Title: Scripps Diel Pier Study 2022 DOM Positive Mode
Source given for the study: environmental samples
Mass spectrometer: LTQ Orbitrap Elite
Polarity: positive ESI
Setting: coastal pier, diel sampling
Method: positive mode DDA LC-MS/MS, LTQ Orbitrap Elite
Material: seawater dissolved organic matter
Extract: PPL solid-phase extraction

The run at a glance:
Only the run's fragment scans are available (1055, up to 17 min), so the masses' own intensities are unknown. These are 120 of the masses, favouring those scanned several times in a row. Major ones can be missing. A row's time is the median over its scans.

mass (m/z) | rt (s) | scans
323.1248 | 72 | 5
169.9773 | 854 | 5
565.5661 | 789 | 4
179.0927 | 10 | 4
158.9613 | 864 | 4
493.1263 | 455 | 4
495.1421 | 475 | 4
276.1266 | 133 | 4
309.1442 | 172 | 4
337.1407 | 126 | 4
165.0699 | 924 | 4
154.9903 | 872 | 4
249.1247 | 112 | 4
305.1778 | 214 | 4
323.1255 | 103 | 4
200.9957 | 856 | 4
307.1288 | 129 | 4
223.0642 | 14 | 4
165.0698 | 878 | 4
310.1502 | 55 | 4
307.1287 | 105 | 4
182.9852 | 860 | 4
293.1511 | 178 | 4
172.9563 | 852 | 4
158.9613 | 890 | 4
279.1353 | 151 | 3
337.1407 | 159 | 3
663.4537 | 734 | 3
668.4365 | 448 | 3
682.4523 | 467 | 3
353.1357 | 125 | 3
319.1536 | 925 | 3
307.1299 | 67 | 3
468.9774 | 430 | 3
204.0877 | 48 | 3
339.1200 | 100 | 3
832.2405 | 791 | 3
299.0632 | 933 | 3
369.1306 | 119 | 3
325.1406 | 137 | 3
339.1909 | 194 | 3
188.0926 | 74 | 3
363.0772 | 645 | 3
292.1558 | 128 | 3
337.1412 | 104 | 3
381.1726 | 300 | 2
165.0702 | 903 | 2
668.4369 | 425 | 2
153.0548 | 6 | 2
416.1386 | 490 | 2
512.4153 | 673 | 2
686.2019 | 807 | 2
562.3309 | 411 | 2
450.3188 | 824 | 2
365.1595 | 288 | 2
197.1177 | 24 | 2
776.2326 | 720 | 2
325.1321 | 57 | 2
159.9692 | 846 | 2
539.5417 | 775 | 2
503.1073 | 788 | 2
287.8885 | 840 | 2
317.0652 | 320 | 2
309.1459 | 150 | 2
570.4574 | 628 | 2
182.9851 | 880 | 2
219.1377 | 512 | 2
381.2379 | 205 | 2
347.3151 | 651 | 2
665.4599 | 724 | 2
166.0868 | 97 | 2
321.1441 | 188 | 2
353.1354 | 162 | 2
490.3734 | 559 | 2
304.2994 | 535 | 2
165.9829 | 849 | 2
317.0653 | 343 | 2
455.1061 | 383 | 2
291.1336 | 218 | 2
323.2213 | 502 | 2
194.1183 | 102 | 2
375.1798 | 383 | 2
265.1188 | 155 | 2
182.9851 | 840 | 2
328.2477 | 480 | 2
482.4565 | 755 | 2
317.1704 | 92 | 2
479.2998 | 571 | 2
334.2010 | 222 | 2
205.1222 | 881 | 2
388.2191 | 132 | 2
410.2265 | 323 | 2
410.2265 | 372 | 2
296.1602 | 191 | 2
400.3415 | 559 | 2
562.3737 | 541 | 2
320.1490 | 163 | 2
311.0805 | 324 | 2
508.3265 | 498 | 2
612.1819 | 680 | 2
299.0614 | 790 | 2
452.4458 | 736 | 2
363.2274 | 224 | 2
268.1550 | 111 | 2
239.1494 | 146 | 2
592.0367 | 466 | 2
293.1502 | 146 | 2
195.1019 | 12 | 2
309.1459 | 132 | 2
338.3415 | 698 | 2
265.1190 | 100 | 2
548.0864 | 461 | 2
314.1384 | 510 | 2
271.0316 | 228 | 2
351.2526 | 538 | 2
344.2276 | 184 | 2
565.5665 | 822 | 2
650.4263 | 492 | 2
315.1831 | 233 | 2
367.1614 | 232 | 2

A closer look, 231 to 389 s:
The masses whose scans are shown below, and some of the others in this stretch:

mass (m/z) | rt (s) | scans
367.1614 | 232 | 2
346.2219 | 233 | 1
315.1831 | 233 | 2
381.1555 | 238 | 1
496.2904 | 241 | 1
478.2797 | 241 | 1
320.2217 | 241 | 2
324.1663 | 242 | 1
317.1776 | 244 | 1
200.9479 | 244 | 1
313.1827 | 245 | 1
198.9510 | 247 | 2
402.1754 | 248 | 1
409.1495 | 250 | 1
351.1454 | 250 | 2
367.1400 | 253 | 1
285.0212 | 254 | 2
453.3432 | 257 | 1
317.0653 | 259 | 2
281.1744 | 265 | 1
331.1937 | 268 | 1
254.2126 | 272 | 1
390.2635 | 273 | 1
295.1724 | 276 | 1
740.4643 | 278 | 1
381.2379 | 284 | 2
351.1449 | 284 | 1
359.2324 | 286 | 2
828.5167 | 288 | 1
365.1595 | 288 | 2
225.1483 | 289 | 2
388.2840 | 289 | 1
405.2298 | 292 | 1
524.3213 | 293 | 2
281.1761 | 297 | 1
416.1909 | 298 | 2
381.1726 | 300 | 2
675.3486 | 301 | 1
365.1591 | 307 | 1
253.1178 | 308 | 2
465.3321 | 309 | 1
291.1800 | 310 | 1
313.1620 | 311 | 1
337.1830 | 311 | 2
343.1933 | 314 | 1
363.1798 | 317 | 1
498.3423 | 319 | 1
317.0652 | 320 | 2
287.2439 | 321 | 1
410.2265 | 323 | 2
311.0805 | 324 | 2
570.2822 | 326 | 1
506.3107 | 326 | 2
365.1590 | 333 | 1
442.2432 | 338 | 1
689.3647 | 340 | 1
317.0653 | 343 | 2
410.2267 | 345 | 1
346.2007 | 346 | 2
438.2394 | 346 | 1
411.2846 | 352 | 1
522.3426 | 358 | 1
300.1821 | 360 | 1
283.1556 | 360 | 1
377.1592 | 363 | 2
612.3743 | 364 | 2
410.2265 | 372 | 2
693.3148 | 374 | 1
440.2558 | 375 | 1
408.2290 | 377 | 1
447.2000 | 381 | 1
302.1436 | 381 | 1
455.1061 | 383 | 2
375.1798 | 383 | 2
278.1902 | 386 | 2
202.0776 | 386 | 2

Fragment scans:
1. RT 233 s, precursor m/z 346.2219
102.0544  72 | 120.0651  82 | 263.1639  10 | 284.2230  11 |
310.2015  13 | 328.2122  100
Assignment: Ion C17H32NO6+, likely [M+H]+ of C17H31NO6; structure open. Estimated probability 0.96.
Annotated peaks:
m/z 102.0544 C4H8NO2+
m/z 120.0651 C4H10NO3+
m/z 263.1639 C16H23O3+

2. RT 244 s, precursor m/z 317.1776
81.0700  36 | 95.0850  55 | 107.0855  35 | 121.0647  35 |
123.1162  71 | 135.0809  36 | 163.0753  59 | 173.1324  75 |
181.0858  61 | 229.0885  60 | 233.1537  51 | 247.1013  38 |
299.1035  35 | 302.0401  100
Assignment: Small ions: 123.1162 C9H15+, 107.0855 C8H11+, 95.0850 C7H11+, 81.0700 C6H9+.

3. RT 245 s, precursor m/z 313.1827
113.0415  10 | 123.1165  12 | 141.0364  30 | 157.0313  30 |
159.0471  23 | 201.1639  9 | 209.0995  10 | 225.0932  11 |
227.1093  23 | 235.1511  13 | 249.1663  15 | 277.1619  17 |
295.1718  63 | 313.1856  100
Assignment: Losses from the precursor: H2O to 295.1718, CH2O2 + H2O to 249.1663. Tentative formulas, best first: C17H29O3S+ 0.86. If C17H29O3S+: fragments: 295.1718 C17H27O2S+, 277.1619 C17H25OS+, 249.1663 C16H25S+, 235.1511 C15H23S+, 227.1093 C12H19O2S+, 225.0932 C12H17O2S+, 209.0995 C12H17OS+, 201.1639 C15H21+, 159.0471 C7H11O2S+, 157.0313 C7H9O2S+, 141.0364 C7H9OS+, 123.1165 C9H15+, 113.0415 C6H9S+.

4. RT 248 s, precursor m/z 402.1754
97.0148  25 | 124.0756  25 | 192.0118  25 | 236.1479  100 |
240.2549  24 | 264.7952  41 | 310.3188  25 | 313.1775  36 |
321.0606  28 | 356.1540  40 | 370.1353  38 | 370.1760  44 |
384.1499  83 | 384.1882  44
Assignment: Small ions: 124.0756 C7H10NO+.

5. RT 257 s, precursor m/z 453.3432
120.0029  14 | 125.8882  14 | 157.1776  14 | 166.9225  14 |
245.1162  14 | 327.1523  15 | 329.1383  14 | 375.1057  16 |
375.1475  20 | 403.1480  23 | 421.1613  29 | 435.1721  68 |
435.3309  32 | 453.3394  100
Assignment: Ion formula C24H45N4O4+; adduct and structure open. This scan alone may not settle the call.

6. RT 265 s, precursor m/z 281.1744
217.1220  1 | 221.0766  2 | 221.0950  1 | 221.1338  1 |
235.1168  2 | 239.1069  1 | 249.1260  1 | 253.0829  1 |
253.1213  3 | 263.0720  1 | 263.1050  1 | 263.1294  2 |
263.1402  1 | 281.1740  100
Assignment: No annotation.

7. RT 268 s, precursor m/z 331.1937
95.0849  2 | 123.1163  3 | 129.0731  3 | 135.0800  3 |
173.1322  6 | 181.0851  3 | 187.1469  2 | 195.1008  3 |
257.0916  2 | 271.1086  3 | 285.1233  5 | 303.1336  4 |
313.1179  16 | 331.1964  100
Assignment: Small ions: 173.1322 C13H17+, 123.1163 C9H15+, 95.0849 C7H11+.

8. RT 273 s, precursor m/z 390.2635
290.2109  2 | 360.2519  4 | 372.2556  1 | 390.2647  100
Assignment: Ion formula probably C23H36NO4+. Estimated probability 0.81.
Annotated peaks:
m/z 290.2109 C18H28NO2+ loss of C5H8O2
m/z 360.2519 C22H34NO3+ loss of CH2O
m/z 390.2647 precursor

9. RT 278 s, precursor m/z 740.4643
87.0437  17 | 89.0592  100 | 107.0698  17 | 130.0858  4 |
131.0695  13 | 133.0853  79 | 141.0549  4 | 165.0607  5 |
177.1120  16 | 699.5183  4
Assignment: Likely HO-PEG16-OH, OCCOCCOCCOCCOCCOCCOCCOCCOCCOCCOCCOCCOCCOCCOCCOCCO (C32H66O17, [M+NH4]+). Estimated probability 0.82.
Annotated peaks:
m/z 87.0437 C4H7O2+
m/z 89.0592 C4H9O2+
m/z 107.0698 C4H11O3+
m/z 131.0695 C6H11O3+
m/z 133.0853 C6H13O3+
m/z 141.0549 C7H9O3+
m/z 177.1120 C8H17O4+
Ranked candidates for C32H66O17 [M+NH4]+:
HO-PEG16-OH, OCCOCCOCCOCCOCCOCCOCCOCCOCCOCCOCCOCCOCCOCCOCCOCCO: 0.82
something else: 0.18

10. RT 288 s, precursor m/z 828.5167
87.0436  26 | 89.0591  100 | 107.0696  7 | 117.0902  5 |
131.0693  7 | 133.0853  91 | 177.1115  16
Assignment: [M+NH4]+ of C36H74O19; best candidate, uncertain: OCCOCCOCCOCCOCCOCCOCCOCCOCCOCCOCCOCCOCCOCCOCCOCCOCCOCCO. Estimated probability 0.69. Likely class: Organooxygen compounds.
Annotated peaks:
m/z 87.0436 C4H7O2+
m/z 89.0591 C4H9O2+
m/z 107.0696 C4H11O3+
m/z 117.0902 C6H13O2+
m/z 131.0693 C6H11O3+
m/z 133.0853 C6H13O3+
m/z 177.1115 C8H17O4+
Ranked candidates for C36H74O19 [M+NH4]+:
OCCOCCOCCOCCOCCOCCOCCOCCOCCOCCOCCOCCOCCOCCOCCOCCOCCOCCO: 0.69
something else: 0.31

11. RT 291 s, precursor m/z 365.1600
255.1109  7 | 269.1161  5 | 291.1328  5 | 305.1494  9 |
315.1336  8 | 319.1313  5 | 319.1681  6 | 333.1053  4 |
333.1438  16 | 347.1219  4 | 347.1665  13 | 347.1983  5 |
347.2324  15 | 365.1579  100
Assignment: Likely metal adduct ion. This scan alone may not settle the call. Estimated probability 0.68.

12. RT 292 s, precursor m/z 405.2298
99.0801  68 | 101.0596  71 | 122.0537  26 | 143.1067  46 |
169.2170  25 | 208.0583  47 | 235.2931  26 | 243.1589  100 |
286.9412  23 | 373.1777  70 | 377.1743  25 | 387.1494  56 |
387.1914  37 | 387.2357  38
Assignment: Small ions: 101.0596 C5H9O2+, 99.0801 C6H11O+.

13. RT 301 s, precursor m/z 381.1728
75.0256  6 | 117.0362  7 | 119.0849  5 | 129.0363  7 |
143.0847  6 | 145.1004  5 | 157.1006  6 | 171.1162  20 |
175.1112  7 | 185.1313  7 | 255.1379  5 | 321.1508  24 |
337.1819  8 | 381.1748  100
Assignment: Losses from the precursor: CO2 to 337.1819, C2H4O2 to 321.1508. Small ions: 171.1162 C13H15+, 157.1006 C12H13+, 145.1004 C11H13+, 143.0847 C11H11+, 119.0849 C9H11+. Tentative formulas, best first: C20H29O5S+ 0.41.

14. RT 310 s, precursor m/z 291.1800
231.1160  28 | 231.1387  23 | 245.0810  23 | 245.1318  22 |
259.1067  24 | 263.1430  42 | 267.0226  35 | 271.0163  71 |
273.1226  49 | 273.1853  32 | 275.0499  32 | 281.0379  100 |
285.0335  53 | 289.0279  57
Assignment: Unassigned.

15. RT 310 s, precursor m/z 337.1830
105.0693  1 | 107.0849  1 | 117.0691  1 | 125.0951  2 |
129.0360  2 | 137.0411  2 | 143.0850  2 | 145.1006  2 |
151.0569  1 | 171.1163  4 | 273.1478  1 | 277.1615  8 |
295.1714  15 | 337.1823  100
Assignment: Ion formula probably C19H29O3S+. Estimated probability 0.82.
Annotated peaks:
m/z 105.0693 C8H9+
m/z 107.0849 C8H11+
m/z 117.0691 C9H9+
m/z 125.0951 C8H13O+
m/z 129.0360 C6H9OS+
m/z 137.0411 C8H9S+
m/z 143.0850 C11H11+ loss of C8H18O3S
m/z 145.1006 C11H13+ loss of C8H16O3S
m/z 151.0569 C9H11S+ loss of C10H18O3
m/z 171.1163 C13H15+ loss of C6H14O3S
m/z 273.1478 C17H21O3+
m/z 277.1615 C17H25OS+ loss of C2H4O2
m/z 295.1714 C17H27O2S+ loss of C2H2O
m/z 337.1823 precursor

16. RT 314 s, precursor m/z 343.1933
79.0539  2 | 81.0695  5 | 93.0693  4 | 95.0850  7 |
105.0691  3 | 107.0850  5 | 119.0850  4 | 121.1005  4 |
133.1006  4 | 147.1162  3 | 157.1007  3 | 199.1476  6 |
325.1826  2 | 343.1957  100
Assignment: Losses from the precursor: H2O to 325.1826. Tentative formulas, best first: C18H31O4S+ 0.79; C21H28ClN2+ 0.18. If C18H31O4S+: assigned ions: 325.1826 C18H29O3S+, 199.1476 C15H19+, 157.1007 C12H13+, 147.1162 C11H15+, 133.1006 C10H13+, 121.1005 C9H13+, 119.0850 C9H11+, 107.0850 C8H11+, 105.0691 C8H9+, 95.0850 C7H11+, 93.0693 C7H9+, 81.0695 C6H9+, 79.0539 C6H7+.

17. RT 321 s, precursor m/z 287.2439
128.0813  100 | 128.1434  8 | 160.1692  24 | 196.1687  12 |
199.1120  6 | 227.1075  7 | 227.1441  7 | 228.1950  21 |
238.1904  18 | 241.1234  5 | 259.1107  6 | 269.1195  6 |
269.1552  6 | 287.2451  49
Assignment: Ion C14H31N4O2+, likely [M+H]+ of C14H30N4O2; structure open. This scan alone may not settle the call. Estimated probability 0.72.
Annotated peaks:
m/z 128.0813 C5H10N3O+ loss of C9H21NO
m/z 128.1434 C8H18N+ loss of C6H13N3O2
m/z 160.1692 C9H22NO+ loss of C5H9N3O
m/z 196.1687 C12H22NO+ loss of C2H9N3O
m/z 228.1950 C13H26NO2+ loss of CH5N3
m/z 238.1904 C13H24N3O+
m/z 287.2451 precursor

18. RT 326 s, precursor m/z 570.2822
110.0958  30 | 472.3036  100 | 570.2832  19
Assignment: Losses from the precursor: H3PO4 to 472.3036. Small ions: 110.0958 C7H12N+.

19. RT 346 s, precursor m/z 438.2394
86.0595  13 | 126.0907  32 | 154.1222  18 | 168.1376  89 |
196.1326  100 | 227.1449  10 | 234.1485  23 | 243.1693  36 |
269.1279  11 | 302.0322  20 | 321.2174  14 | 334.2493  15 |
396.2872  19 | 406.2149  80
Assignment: Small ions: 168.1376 C10H18NO+, 154.1222 C9H16NO+, 126.0907 C7H12NO+, 86.0595 C4H8NO+.

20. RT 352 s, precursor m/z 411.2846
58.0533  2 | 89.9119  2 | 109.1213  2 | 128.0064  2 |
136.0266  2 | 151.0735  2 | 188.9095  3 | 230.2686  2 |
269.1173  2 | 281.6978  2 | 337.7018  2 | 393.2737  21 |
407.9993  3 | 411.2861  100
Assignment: Ion formula C22H39N2O5+; adduct and structure open. This scan alone may not settle the call. Estimated probability 0.96.
Annotated peaks:
m/z 393.2737 C22H37N2O4+ loss of H2O
m/z 411.2861 precursor

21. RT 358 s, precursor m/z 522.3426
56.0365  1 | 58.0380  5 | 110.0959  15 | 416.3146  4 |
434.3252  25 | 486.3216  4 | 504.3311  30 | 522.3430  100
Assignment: Ion formula probably C29H48NO7+. Estimated probability 0.70.
Annotated peaks:
m/z 110.0959 C7H12N+
m/z 416.3146 C26H42NO3+ loss of C3H6O4
m/z 434.3252 C26H44NO4+ loss of C3H4O3
m/z 504.3311 C29H46NO6+ loss of H2O
m/z 522.3430 precursor

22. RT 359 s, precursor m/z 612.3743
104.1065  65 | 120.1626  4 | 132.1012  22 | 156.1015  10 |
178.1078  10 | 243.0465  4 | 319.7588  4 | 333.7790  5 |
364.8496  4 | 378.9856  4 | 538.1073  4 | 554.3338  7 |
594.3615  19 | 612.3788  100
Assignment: Losses from the precursor: H2O to 594.3615. Small ions: 156.1015 C8H14NO2+, 132.1012 C6H14NO2+, 104.1065 C5H14NO+. Often a marker: 104.1065 (choline); isomers are possible.

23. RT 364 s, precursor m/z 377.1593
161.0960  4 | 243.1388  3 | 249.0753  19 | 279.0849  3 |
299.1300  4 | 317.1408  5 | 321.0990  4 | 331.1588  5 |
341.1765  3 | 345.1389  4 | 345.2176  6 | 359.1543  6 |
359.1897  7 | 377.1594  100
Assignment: Ion C20H25O7+, likely [M+H]+ of C20H24O7; structure open.

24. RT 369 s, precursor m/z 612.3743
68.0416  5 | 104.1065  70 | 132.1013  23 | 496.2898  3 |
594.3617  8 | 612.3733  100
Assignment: Losses from the precursor: H2O to 594.3617. Tentative formulas, best first: C32H54NO10+ 0.85. If C32H54NO10+: assigned product ions: 594.3617 C32H52NO9+, 496.2898 C26H42NO8+, 132.1013 C6H14NO2+, 104.1065 C5H14NO+.

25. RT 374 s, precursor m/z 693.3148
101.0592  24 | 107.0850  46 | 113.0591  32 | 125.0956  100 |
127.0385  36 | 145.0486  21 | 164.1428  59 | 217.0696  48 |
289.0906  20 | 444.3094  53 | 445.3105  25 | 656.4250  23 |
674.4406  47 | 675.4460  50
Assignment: Small ions: 164.1428 C11H18N+, 127.0385 C6H7O3+, 125.0956 C8H13O+, 113.0591 C6H9O2+, 107.0850 C8H11+, 101.0592 C5H9O2+.

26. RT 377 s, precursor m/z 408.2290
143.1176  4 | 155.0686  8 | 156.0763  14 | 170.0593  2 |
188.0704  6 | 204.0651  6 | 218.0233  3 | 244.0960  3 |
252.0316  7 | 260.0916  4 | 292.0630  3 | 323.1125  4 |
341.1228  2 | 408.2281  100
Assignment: Small ions: 156.0763 C6H10N3O2+, 143.1176 C7H15N2O+.

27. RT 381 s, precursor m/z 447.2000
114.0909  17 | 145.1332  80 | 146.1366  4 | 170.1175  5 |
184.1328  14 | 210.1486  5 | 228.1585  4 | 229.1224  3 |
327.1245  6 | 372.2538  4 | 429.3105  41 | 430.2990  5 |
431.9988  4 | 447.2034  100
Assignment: Small ions: 145.1332 C7H17N2O+, 114.0909 C6H12NO+.

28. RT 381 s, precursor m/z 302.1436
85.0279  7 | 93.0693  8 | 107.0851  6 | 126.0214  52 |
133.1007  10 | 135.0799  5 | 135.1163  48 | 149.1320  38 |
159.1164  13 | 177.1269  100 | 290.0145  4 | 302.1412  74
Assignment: Small ions: 149.1320 C11H17+, 107.0851 C8H11+, 93.0693 C7H9+, 85.0279 C4H5O2+.

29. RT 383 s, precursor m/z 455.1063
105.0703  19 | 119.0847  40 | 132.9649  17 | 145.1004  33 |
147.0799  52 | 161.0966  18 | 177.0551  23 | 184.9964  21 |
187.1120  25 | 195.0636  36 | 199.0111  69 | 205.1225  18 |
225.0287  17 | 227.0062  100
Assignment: Small ions: 145.1004 C11H13+, 119.0847 C9H11+.

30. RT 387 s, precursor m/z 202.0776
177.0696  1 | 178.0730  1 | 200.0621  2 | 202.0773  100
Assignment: Likely calcium adduct ion: CaC10H14N2+. Estimated probability 0.77.

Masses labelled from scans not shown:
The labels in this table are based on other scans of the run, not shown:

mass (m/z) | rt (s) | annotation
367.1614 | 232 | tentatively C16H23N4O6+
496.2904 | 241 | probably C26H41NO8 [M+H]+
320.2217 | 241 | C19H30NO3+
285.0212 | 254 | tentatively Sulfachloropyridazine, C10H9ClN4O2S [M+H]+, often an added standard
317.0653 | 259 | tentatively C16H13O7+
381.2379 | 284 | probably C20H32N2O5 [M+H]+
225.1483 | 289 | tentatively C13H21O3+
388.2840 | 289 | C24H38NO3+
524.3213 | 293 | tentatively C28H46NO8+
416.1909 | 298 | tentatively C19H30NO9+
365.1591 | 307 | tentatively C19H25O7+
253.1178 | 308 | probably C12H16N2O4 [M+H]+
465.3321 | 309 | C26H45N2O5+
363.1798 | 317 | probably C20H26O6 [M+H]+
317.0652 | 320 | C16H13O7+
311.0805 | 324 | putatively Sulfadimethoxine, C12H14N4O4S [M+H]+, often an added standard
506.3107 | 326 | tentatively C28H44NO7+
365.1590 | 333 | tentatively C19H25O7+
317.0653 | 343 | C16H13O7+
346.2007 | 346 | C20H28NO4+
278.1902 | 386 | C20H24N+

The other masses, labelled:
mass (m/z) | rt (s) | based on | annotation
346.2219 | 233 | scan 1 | probably C17H31NO6 [M+H]+
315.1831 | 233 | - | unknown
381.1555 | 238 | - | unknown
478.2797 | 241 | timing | probably [M+H-H2O]+ of the molecule that gives 496.2904 (C26H41NO8)
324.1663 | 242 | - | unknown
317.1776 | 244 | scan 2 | unknown
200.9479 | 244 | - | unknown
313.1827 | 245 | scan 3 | unknown
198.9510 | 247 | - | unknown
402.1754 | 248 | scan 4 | unknown
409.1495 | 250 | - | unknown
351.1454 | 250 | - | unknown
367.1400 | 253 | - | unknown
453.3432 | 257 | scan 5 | probably C24H45N4O4+
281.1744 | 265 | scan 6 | unknown
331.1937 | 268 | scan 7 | unknown
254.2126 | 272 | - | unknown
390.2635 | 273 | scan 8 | tentatively C23H36NO4+
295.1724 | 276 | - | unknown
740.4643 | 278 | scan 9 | likely HO-PEG16-OH, C32H66O17 [M+NH4]+, usually a lab contaminant
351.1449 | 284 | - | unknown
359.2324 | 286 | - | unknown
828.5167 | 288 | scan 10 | tentatively OCCOCCOCCOCCOCCOCCOCCOCCOCCOCCOCCOCCOCCOCCOCCOCCOCCOCCO, C36H74O19 [M+NH4]+, usually a lab contaminant
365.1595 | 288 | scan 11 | probably a metal adduct ion
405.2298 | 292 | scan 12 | unknown
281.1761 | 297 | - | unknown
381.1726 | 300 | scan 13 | unknown
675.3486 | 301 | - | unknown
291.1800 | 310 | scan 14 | unknown
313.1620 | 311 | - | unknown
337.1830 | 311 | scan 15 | tentatively C19H29O3S+
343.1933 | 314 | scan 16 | unknown
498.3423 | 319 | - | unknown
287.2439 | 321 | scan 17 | probably C14H30N4O2 [M+H]+
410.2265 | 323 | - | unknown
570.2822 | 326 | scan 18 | unknown
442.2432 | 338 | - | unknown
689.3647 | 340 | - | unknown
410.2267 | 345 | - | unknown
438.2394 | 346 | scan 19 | unknown
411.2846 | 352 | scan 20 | probably C22H39N2O5+
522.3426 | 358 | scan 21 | tentatively C29H48NO7+
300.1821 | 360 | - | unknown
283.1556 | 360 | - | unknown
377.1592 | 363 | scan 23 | probably C20H24O7 [M+H]+
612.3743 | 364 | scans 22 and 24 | unknown
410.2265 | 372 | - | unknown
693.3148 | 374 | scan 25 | unknown
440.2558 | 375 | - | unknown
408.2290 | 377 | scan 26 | unknown
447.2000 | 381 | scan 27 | unknown
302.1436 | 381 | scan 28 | unknown
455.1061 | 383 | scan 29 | unknown
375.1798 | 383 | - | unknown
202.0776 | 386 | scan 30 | probably a calcium adduct ion

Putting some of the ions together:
- At 241 s, 2 masses probably come from one molecule, C26H41NO8: 496.2904 [M+H]+ and 478.2797 [M+H-H2O]+.